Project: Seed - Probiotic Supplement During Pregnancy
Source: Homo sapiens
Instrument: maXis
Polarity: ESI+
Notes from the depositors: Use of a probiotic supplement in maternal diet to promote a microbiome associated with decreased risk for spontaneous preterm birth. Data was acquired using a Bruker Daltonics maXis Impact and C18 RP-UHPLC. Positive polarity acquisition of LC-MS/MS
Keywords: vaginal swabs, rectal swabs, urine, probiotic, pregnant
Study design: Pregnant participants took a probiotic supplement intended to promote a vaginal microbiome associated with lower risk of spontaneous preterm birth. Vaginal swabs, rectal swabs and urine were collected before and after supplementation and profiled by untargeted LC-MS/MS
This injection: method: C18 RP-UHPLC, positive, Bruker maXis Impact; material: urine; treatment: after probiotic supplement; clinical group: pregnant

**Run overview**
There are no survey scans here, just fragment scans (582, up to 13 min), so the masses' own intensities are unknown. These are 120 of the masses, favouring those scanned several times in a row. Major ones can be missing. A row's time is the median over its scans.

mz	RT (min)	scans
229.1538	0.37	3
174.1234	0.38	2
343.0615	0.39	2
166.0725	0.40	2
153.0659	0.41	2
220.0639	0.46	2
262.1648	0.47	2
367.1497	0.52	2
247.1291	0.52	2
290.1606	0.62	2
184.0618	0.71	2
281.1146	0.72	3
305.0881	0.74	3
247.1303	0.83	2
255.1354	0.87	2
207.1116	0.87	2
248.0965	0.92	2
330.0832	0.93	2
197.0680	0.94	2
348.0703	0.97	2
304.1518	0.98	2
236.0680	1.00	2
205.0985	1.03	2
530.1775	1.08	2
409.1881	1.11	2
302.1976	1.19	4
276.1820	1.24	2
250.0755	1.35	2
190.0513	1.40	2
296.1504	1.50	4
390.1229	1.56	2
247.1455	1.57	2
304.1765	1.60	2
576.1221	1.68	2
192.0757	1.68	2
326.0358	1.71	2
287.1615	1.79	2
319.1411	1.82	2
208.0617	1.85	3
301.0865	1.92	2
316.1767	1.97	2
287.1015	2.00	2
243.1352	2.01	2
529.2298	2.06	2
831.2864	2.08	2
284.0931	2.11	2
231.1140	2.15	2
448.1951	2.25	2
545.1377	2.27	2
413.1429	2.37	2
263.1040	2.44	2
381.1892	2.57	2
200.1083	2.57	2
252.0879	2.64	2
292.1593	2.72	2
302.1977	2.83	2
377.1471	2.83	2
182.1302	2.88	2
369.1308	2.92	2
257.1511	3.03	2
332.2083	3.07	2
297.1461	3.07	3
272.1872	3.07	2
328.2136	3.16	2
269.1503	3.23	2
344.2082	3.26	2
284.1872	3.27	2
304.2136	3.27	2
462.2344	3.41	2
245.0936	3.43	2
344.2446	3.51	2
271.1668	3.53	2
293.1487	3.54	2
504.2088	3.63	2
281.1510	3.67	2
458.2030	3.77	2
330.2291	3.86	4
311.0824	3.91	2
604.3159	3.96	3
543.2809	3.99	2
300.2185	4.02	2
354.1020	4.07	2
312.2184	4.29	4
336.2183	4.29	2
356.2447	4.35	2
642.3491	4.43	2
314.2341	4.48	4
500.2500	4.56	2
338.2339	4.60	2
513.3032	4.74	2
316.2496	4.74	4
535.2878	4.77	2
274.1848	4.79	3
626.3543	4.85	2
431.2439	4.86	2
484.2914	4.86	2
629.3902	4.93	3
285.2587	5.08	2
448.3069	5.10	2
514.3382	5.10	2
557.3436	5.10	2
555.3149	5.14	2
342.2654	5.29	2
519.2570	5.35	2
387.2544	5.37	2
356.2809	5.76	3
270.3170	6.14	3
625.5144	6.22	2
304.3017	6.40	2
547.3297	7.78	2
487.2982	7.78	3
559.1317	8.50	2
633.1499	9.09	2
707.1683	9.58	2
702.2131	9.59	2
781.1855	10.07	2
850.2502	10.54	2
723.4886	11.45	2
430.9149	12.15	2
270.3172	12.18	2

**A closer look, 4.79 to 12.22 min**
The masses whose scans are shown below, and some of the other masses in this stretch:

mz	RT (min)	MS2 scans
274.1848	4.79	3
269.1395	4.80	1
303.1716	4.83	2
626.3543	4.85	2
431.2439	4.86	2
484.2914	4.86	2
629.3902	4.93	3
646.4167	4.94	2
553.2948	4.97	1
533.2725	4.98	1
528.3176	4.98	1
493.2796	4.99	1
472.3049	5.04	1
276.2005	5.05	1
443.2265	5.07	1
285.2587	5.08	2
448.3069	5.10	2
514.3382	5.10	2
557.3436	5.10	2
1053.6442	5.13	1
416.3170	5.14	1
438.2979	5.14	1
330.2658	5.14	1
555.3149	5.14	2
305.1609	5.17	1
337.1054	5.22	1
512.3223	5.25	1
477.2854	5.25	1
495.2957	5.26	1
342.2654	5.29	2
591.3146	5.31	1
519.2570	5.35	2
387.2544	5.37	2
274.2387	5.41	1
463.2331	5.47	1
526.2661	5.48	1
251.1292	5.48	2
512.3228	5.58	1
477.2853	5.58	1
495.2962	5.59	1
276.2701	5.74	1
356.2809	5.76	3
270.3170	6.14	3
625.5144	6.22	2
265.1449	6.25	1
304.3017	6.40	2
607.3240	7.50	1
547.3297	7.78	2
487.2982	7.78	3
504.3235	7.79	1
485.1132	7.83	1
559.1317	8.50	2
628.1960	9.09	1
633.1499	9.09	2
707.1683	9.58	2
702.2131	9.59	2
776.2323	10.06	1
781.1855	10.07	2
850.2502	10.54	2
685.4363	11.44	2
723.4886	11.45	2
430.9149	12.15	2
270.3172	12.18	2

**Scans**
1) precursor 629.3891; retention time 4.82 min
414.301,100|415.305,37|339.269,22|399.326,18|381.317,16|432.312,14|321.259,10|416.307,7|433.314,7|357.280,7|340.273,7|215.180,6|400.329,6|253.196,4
Likely formula C33H56O11 ([M+H]+, ion C33H57O11+). Likely class: Steroids and steroid derivatives. This scan alone may not settle the call.
Assigned peaks: 433.314 C30H41O2+ | 399.326 C27H43O2+ | 357.280 C24H37O2+ | 339.269 C24H35O+ | 321.259 C24H33+ | 253.196 C19H25+ | 215.180 C16H23+

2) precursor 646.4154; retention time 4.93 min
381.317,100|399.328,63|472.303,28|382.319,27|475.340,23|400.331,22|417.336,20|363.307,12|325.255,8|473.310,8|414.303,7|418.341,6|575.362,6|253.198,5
Appears at about the same time as scan 1, and the two masses fit one molecule, C33H56O11, as [M+H]+ there and [M+NH4]+ here. So this ion is probably C33H60NO11+.

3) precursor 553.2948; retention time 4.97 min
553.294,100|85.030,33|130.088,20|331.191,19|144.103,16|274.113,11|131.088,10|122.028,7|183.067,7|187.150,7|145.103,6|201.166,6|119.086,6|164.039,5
Fragments with one fitting formula: 131.088 C10H11+, 85.030 C4H5O2+. No confident formula. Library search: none.

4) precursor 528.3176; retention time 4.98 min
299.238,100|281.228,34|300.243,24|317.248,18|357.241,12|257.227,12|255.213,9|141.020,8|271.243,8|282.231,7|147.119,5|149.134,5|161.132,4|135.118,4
Tentatively 17alpha-hydroxypregnanolone glucuronide, CC(=O)C1(O)CCC2C3CCC4CC(OC5OC(C(=O)O)C(O)C(O)C5O)CCC4(C)C3CCC21C or a related isomer (C27H42O9, [M+NH4]+).
Possible structures for C27H42O9 [M+NH4]+ (probability): 0.41 17alpha-hydroxypregnanolone glucuronide, CC(=O)C1(O)CCC2C3CCC4CC(OC5OC(C(=O)O)C(O)C(O)C5O)CCC4(C)C3CCC21C | 0.03 CC12CCC(OC3OC(C(=O)O)C(O)C(O)C3O)CC1CCC1C2CCC2(C)C(C(=O)CO)CCC12 | 0.03 CC12CCC(O)CC1CCC1C2CCC2(C)C(C(=O)COC3OC(C(=O)O)C(O)C(O)C3O)CCC12 | 0.53 none of these
Assigned peaks: 317.248 C21H33O2+ | 299.238 C21H31O+ | 281.228 C21H29+ | 271.243 C20H31+ | 257.227 C19H29+ | 255.213 C19H27+ | 149.134 C11H17+ | 147.119 C11H15+ | 141.020 C6H5O4+

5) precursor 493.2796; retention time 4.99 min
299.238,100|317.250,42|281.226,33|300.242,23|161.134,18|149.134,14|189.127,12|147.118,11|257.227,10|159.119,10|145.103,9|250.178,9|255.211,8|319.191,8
Elutes with scan 4, and the two masses fit one molecule, C27H42O9, as [M+NH4]+ there and [M+H-H2O]+ here. So this ion is probably C27H41O8+.
Assigned peaks: 319.191 C19H27O4+ | 317.250 C21H33O2+ | 299.238 C21H31O+ | 281.226 C21H29+ | 257.227 C19H29+ | 255.211 C19H27+ | 161.134 C12H17+ | 159.119 C12H15+ | 149.134 C11H17+ | 147.118 C11H15+ | 145.103 C11H13+

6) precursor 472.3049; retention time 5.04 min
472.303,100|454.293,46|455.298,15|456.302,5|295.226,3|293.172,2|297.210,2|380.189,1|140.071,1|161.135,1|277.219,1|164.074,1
Tentative composition C26H43NNaO5+.
Assigned peaks: 472.303 C26H43NNaO5+ (precursor) | 454.293 C26H41NNaO4+ (loss of H2O) | 295.226 C16H32NaO3+

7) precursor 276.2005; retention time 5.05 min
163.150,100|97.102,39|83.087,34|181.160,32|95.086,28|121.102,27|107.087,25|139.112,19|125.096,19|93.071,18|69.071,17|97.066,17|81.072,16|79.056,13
Ranked ion formulas (unconfirmed): C14H30NO2S+ 0.83. If right, neutral C14H29NO2S, [M+H]+. If C14H30NO2S+: assigned product ions: 181.160 C12H21O+, 163.150 C12H19+, 139.112 C9H15O+, 125.096 C8H13O+, 121.102 C9H13+, 107.087 C8H11+, 97.102 C7H13+, 97.066 C6H9O+, 95.086 C7H11+, 93.071 C7H9+, 83.087 C6H11+, 81.072 C6H9+, 79.056 C6H7+, 69.071 C5H9+. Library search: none.

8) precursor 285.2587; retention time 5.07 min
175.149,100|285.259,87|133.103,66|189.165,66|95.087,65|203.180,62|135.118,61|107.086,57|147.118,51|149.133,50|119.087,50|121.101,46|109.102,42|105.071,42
Composition C21H33+; not identified further. Possibly formed in the source.
Assigned peaks: 285.259 C21H33+ (precursor) | 203.180 C15H23+ (loss of C6H10) | 189.165 C14H21+ (loss of C7H12) | 175.149 C13H19+ | 149.133 C11H17+ | 147.118 C11H15+ | 135.118 C10H15+ | 133.103 C10H13+ | 121.101 C9H13+ | 119.087 C9H11+ | 109.102 C8H13+ | 107.086 C8H11+ | 105.071 C8H9+ | 95.087 C7H11+

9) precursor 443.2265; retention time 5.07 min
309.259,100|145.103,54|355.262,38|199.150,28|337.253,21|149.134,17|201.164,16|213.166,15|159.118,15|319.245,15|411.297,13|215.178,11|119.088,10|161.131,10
Tentative composition C20H36NaO9+. This scan alone may not settle the call.

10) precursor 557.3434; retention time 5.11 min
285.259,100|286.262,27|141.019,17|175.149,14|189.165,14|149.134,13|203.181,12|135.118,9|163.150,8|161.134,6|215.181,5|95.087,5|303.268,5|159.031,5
Likely formula C28H45NO9 ([M+NH4]+, ion C28H49N2O9+). Likely class: Steroids and steroid derivatives.
Possible structures for C28H45NO9 [M+NH4]+ (probability): 0.07 CC(OC1OC(C(=O)O)C(O)C(O)C1O)C1CCC2C3CCC4CC(OC(N)=O)CCC4(C)C3CCC12C (in silico) | 0.03 CC(OC(N)=O)C1CCC2C3CCC4CC(OC5OC(C(=O)O)C(O)C(O)C5O)CCC4(C)C3CCC12C (in silico) | 0.90 none of these
Assigned peaks: 303.268 C16H35N2O3+ | 285.259 C21H33+ | 215.181 C16H23+ | 203.181 C15H23+ | 189.165 C14H21+ | 175.149 C13H19+ | 163.150 C12H19+ | 161.134 C12H17+ | 159.031 C6H7O5+ | 149.134 C11H17+ | 141.019 C6H5O4+ | 135.118 C10H15+ | 95.087 C7H11+

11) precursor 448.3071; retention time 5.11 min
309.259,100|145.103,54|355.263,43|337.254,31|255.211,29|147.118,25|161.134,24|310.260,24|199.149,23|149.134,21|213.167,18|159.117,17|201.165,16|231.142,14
Composition C26H42NO5+; not identified further. Likely class: Steroids and steroid derivatives.
Assigned peaks: 355.263 C24H35O2+ (loss of C2H7NO3) | 337.254 C24H33O+ | 309.259 C23H33+ | 255.211 C19H27+ | 213.167 C16H21+ | 201.165 C15H21+ | 199.149 C15H19+ | 161.134 C12H17+ | 159.117 C12H15+ | 149.134 C11H17+ | 147.118 C11H15+ | 145.103 C11H13+

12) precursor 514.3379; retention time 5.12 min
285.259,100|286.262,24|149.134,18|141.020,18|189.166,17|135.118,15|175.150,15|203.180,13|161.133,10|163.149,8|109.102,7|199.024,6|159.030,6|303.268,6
Tentatively Pregnanediol glucuronide, CC(O)C1CCC2C3CCC4CC(OC5OC(C(=O)O)C(O)C(O)C5O)CCC4(C)C3CCC12C or a related isomer (C27H44O8, [M+NH4]+).
Assigned peaks: 285.259 C21H33+ | 203.180 C15H23+ | 199.024 C8H7O6+ | 189.166 C14H21+ | 175.150 C13H19+ | 163.149 C12H19+ | 161.133 C12H17+ | 159.030 C6H7O5+ | 149.134 C11H17+ | 141.020 C6H5O4+ | 135.118 C10H15+ | 109.102 C8H13+

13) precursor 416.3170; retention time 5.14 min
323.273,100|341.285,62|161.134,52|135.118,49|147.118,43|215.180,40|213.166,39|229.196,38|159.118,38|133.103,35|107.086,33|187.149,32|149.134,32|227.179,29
Composition C26H42NO3+; not identified further.
Assigned peaks: 341.285 C24H37O+ (loss of C2H5NO2) | 229.196 C17H25+ | 227.179 C17H23+ | 215.180 C16H23+ | 213.166 C16H21+ | 187.149 C14H19+ | 161.134 C12H17+ | 159.118 C12H15+ | 149.134 C11H17+ | 147.118 C11H15+ | 135.118 C10H15+ | 133.103 C10H13+ | 107.086 C8H11+

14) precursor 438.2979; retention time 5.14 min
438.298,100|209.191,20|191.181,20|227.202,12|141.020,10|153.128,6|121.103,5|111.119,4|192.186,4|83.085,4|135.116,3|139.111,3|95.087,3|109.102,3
Composition C26H41NNaO3+; not identified further. This ion alone may not settle the call.
Assigned peaks: 438.298 C26H41NNaO3+ (precursor) | 227.202 C14H27O2+ | 191.181 C14H23+ | 153.128 C10H17O+ | 139.111 C7H16NaO+ | 121.103 C9H13+ | 109.102 C8H13+ | 95.087 C7H11+

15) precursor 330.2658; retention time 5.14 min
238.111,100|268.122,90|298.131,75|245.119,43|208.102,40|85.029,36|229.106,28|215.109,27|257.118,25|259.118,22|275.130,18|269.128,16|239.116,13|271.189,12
Composition C18H36NO4+; not identified further. Much of the strong signal is not assigned to this ion.

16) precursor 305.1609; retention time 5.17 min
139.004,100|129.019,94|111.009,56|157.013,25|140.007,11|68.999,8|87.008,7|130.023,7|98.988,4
Likely formula C14H24O7 ([M+H]+, ion C14H25O7+). Likely class: Carboxylic acids and derivatives.
Possible structures for C14H24O7 [M+H]+ (probability): 0.06 CCCCOC(=O)CC(O)(CC(=O)OCC)C(=O)OCC | 0.05 5-butoxy-3-butoxycarbonyl-3-hydroxy-5-oxopentanoic acid, CCCCOC(=O)CC(O)(CC(=O)O)C(=O)OCCCC | 0.05 1,3-Dibutyl citrate, CCCCOC(=O)CC(O)(CC(=O)OCCCC)C(=O)O | 0.84 none of these
Assigned peaks: 157.013 C6H5O5+ | 129.019 C5H5O4+ | 111.009 C5H3O3+ | 87.008 C3H3O3+

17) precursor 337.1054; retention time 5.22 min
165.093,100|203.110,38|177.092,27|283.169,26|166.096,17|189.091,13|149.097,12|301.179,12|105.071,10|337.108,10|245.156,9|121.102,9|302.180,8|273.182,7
Tentative composition C18H18NaO5+. This ion alone may not settle the call.
Assigned peaks: 337.108 C18H18NaO5+ (precursor) | 203.110 C13H15O2+ | 165.093 C10H13O2+ | 149.097 C10H13O+ | 121.102 C9H13+ | 105.071 C8H9+

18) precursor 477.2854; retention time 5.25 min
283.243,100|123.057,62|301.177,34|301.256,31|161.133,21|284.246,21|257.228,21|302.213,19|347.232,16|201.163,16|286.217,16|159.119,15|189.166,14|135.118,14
Tentative composition C27H41O7+.
Assigned peaks: 301.256 C21H33O+ | 283.243 C21H31+ | 257.228 C19H29+ | 189.166 C14H21+ | 161.133 C12H17+ | 159.119 C12H15+ | 135.118 C10H15+

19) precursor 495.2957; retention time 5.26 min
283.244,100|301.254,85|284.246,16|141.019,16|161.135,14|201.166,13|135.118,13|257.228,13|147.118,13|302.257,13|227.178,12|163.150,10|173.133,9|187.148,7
Likely formula C27H42O8 ([M+H]+, ion C27H43O8+).
Possible structures for C27H42O8 [M+H]+ (probability): 0.19 CC(=O)C1CCC2C3CCC4CC(OC5OC(C(=O)O)C(O)C(O)C5O)CCC4(C)C3CCC12C (in silico) | 0.81 none of these
Assigned peaks: 301.254 C21H33O+ | 283.244 C21H31+ | 257.228 C19H29+ | 201.166 C15H21+ | 173.133 C13H17+ | 163.150 C12H19+ | 161.135 C12H17+ | 147.118 C11H15+ | 141.019 C6H5O4+ | 135.118 C10H15+

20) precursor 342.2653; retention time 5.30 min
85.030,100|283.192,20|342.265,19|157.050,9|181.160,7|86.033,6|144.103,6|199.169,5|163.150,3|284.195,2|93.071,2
Fragments are those of a acylcarnitine. Mass fits CAR 12:1, C19H35NO4, as [M+H]+.
Assigned peaks: 342.265 C19H36NO4+ (precursor) | 283.192 C16H27O4+ (loss of C3H9N) | 199.169 C12H23O2+ | 181.160 C12H21O+ | 157.050 C7H9O4+ | 144.103 C7H14NO2+ | 85.030 C4H5O2+

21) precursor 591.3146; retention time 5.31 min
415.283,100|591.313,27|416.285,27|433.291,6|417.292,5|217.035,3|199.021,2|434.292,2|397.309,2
C30H48O10, [M+Na]+, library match (level 2). SMILES C1CC2(C)C(CCC3C2CC(O)C2(C)C(C(C)CCC(=O)O)CCC32)CC1OC1OC(C(=O)O)C(O)C(O)C1O Isomers are not excluded.
Assigned peaks: 591.313 C30H48NaO10+ (precursor) | 415.283 C24H40NaO4+ | 199.021 C6H8NaO6+

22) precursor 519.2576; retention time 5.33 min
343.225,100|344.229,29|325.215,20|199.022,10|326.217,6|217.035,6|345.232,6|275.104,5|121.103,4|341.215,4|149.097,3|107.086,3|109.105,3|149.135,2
Likely formula C26H40O9 ([M+Na]+, ion C26H40NaO9+).
Assigned peaks: 343.225 C20H32NaO3+ | 341.215 C22H29O3+ | 325.215 C20H30NaO2+ | 199.022 C6H8NaO6+ | 121.103 C9H13+

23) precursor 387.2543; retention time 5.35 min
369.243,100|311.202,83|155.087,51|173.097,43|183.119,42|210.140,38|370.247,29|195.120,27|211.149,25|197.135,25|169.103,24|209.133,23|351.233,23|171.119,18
Composition C24H35O4+; not identified further.
Possible structures (probability): 0.30 12alpha-hydroxy-3-oxochola-4,6-dien-24-oate, CC(CCC(=O)O)C1CCC2C3C=CC4=CC(=O)CCC4(C)C3CC(O)C12C as [M+H]+ | 0.05 7alpha,12alpha-dihydroxy-3-oxochol-4-en-24-oate, CC(CCC(=O)O)C1CCC2C3C(O)CC4=CC(=O)CCC4(C)C3CC(O)C12C as [M+H-H2O]+ | 0.65 none of these
Assigned peaks: 369.243 C24H33O3+ (loss of H2O) | 351.233 C24H31O2+ (loss of 2 H2O) | 311.202 C21H27O2+ (loss of C3H8O2) | 211.149 C16H19+ | 209.133 C16H17+ | 197.135 C15H17+ | 195.120 C15H15+ | 183.119 C14H15+ | 173.097 C12H13O+ | 171.119 C13H15+ | 169.103 C13H13+ | 155.087 C12H11+

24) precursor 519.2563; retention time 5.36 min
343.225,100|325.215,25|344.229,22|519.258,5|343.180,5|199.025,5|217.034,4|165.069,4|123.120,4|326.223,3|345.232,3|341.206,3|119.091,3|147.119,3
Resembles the [M+Na]+ spectrum of Cholic acid glucuronide (CC(CCC(=O)O)C1CCC2C3C(O)CC4CC(OC5OC(C(=O)O)C(O)C(O)C5O)CCC4(C)C3CC(O)C12C, m/z 607.3089); the precursor differs by -C4H8O2. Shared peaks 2, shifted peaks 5. That gives C26H40O9 ([M+Na]+). The formula is firmer than the structure.
Assigned peaks: 519.258 C26H40NaO9+ (precursor) | 343.225 C20H32NaO3+ | 325.215 C20H30NaO2+ | 217.034 C6H10NaO7+ | 199.025 C8H7O6+

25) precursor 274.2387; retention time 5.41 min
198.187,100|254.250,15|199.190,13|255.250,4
Likely formula C15H31NO3 ([M+H]+, ion C15H32NO3+).
Assigned peaks: 198.187 C12H24NO+ (loss of C3H8O2)

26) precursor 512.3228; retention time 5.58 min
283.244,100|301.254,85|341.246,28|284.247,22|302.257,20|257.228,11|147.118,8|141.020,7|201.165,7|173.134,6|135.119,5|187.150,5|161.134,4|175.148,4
Likely formula C27H42O8 ([M+NH4]+, ion C27H46NO8+).
Possible structures for C27H42O8 [M+NH4]+ (probability): 0.19 CC(=O)C1CCC2C3CCC4CC(OC5OC(C(=O)O)C(O)C(O)C5O)CCC4(C)C3CCC12C (in silico) | 0.81 none of these
Assigned peaks: 301.254 C21H33O+ | 283.244 C21H31+ | 257.228 C19H29+ | 201.165 C15H21+ | 187.150 C14H19+ | 173.134 C13H17+ | 161.134 C12H17+ | 147.118 C11H15+ | 141.020 C6H5O4+ | 135.119 C10H15+

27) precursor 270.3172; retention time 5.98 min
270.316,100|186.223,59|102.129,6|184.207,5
Composition C18H40N+; not identified further. Likely class: Organonitrogen compounds.
Assigned peaks: 270.316 C18H40N+ (precursor) | 186.223 C12H28N+ (loss of C6H12) | 184.207 C12H26N+ (loss of C6H14) | 102.129 C6H16N+

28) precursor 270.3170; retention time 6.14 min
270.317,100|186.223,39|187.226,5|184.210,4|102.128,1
Composition C18H40N+; not identified further. Likely class: Organonitrogen compounds.
Assigned peaks: 270.317 C18H40N+ (precursor) | 186.223 C12H28N+ (loss of C6H12)

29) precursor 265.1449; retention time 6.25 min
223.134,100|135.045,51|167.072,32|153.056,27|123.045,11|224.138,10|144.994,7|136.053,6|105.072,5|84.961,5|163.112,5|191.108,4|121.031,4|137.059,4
Composition C15H21O4+; not identified further.
Assigned peaks: 223.134 C13H19O3+ (loss of C2H2O) | 191.108 C12H15O2+ (loss of C3H6O2) | 167.072 C9H11O3+ (loss of C6H10O) | 163.112 C11H15O+ | 153.056 C8H9O3+ | 135.045 C8H7O2+ | 123.045 C7H7O2+ | 105.072 C8H9+

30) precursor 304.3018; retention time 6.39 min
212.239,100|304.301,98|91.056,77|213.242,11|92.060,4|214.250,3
[M]+ of C21H38N: Benzododecinium, CCCCCCCCCCCC[N+](C)(C)Cc1ccccc1, or an isomer much like it.
Assigned peaks: 304.301 C21H38N+ (precursor) | 212.239 C14H30N+ (loss of C7H8) | 91.056 C7H7+

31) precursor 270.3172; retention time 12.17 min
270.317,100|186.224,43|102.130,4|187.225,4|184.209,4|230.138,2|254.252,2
Composition C18H40N+; not identified further.
Assigned peaks: 270.317 C18H40N+ (precursor) | 186.224 C12H28N+ (loss of C6H12) | 102.130 C6H16N+

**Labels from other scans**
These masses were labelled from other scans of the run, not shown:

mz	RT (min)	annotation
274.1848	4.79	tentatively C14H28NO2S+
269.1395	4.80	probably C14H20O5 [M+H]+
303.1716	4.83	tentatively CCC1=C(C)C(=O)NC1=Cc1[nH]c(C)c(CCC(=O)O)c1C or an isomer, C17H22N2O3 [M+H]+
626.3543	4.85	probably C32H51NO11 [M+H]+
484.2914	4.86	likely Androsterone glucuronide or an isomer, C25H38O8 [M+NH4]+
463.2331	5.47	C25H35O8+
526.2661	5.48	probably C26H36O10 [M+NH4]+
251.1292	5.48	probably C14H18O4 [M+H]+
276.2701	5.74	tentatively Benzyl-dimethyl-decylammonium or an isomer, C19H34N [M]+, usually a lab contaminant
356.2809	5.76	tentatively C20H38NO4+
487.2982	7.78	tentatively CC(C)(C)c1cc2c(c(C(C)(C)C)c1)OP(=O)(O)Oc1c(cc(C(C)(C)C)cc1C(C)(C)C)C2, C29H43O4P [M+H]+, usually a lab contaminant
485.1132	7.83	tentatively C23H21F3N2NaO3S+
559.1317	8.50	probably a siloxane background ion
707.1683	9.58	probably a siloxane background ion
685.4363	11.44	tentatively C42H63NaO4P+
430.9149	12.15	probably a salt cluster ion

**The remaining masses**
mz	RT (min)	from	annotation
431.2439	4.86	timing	probably [M+H-2H2O]+ of the molecule that gives 484.2914 (likely Androsterone glucuronide or an isomer)
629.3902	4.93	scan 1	probably C33H56O11 [M+H]+
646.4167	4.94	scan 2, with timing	probably [M+NH4]+ of the molecule that gives 629.3902 (C33H56O11)
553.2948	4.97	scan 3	unassigned
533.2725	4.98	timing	probably [M+Na]+ of the molecule that gives 528.3176 (tentatively 17alpha-hydroxypregnanolone glucuronide or an isomer)
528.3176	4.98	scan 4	tentatively 17alpha-hydroxypregnanolone glucuronide or an isomer, C27H42O9 [M+NH4]+
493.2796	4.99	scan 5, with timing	probably [M+H-H2O]+ of the molecule that gives 528.3176 (tentatively 17alpha-hydroxypregnanolone glucuronide or an isomer)
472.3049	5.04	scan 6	tentatively C26H43NNaO5+
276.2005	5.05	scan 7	unassigned
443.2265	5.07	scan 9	tentatively C20H36NaO9+
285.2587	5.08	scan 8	C21H33+
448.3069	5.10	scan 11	C26H42NO5+
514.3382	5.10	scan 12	tentatively Pregnanediol glucuronide or an isomer, C27H44O8 [M+NH4]+
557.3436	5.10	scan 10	probably C28H45NO9 [M+NH4]+
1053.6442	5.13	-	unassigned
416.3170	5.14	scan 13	C26H42NO3+
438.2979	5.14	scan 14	probably C26H41NNaO3+
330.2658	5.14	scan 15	probably C18H36NO4+ (the spectrum may be mixed)
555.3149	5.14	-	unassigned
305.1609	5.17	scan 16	probably C14H24O7 [M+H]+
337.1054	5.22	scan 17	tentatively C18H18NaO5+
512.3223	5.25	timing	probably [M+NH4]+ of the molecule that gives 495.2957 (C27H42O8)
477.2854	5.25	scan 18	tentatively C27H41O7+
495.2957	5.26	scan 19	probably C27H42O8 [M+H]+
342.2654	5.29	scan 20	CAR 12:1, C19H35NO4 [M+H]+
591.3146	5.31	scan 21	putatively CC(CCC(=O)O)C1CCC2C3CCC4CC(OC5OC(C(=O)O)C(O)C(O)C5O)CCC4(C)C3CC(O)C12C or an isomer, C30H48O10 [M+Na]+
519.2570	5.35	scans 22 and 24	probably C26H40O9 [M+Na]+
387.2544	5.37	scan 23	C24H35O4+
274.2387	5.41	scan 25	probably C15H31NO3 [M+H]+
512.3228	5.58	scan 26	probably C27H42O8 [M+NH4]+
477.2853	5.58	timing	probably [M+H-H2O]+ of the molecule that gives 512.3228 (C27H42O8)
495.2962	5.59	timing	probably [M+H]+ of the molecule that gives 512.3228 (C27H42O8)
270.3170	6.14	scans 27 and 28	C18H40N+
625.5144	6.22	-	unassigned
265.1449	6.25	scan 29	C15H21O4+
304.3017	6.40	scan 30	Benzododecinium or an isomer, C21H38N [M]+, usually a lab contaminant
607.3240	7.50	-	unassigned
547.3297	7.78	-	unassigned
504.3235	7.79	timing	probably [M+NH4]+ of the molecule that gives 487.2982 (C29H43O4P), usually a lab contaminant
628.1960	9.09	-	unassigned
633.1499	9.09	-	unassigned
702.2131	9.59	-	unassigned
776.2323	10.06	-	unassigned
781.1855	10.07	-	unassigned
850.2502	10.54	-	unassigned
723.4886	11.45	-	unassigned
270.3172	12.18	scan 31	C18H40N+

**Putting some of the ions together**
- At 4.86 min, 2 masses probably come from one molecule, likely Androsterone glucuronide or an isomer (C25H38O8): 484.2914 [M+NH4]+ and 431.2439 [M+H-2H2O]+.
- At 4.93 min, 2 masses probably come from one molecule, C33H56O11: 629.3902 [M+H]+ and 646.4167 [M+NH4]+.
- At 4.98 min, 3 masses probably come from one molecule, tentatively 17alpha-hydroxypregnanolone glucuronide or an isomer (C27H42O9): 528.3176 [M+NH4]+, 533.2725 [M+Na]+ and 493.2796 [M+H-H2O]+.
- At 5.26 min, 2 masses probably come from one molecule, C27H42O8: 495.2957 [M+H]+ and 512.3223 [M+NH4]+.
- At 5.58 min, 3 masses probably come from one molecule, C27H42O8: 512.3228 [M+NH4]+, 495.2962 [M+H]+ and 477.2853 [M+H-H2O]+.
- At 7.78 min, 2 masses probably come from one molecule, tentatively CC(C)(C)c1cc2c(c(C(C)(C)C)c1)OP(=O)(O)Oc1c(cc(C(C)(C)C)cc1C(C)(C)C)C2 (C29H43O4P), usually a lab contaminant: 487.2982 [M+H]+ and 504.3235 [M+NH4]+.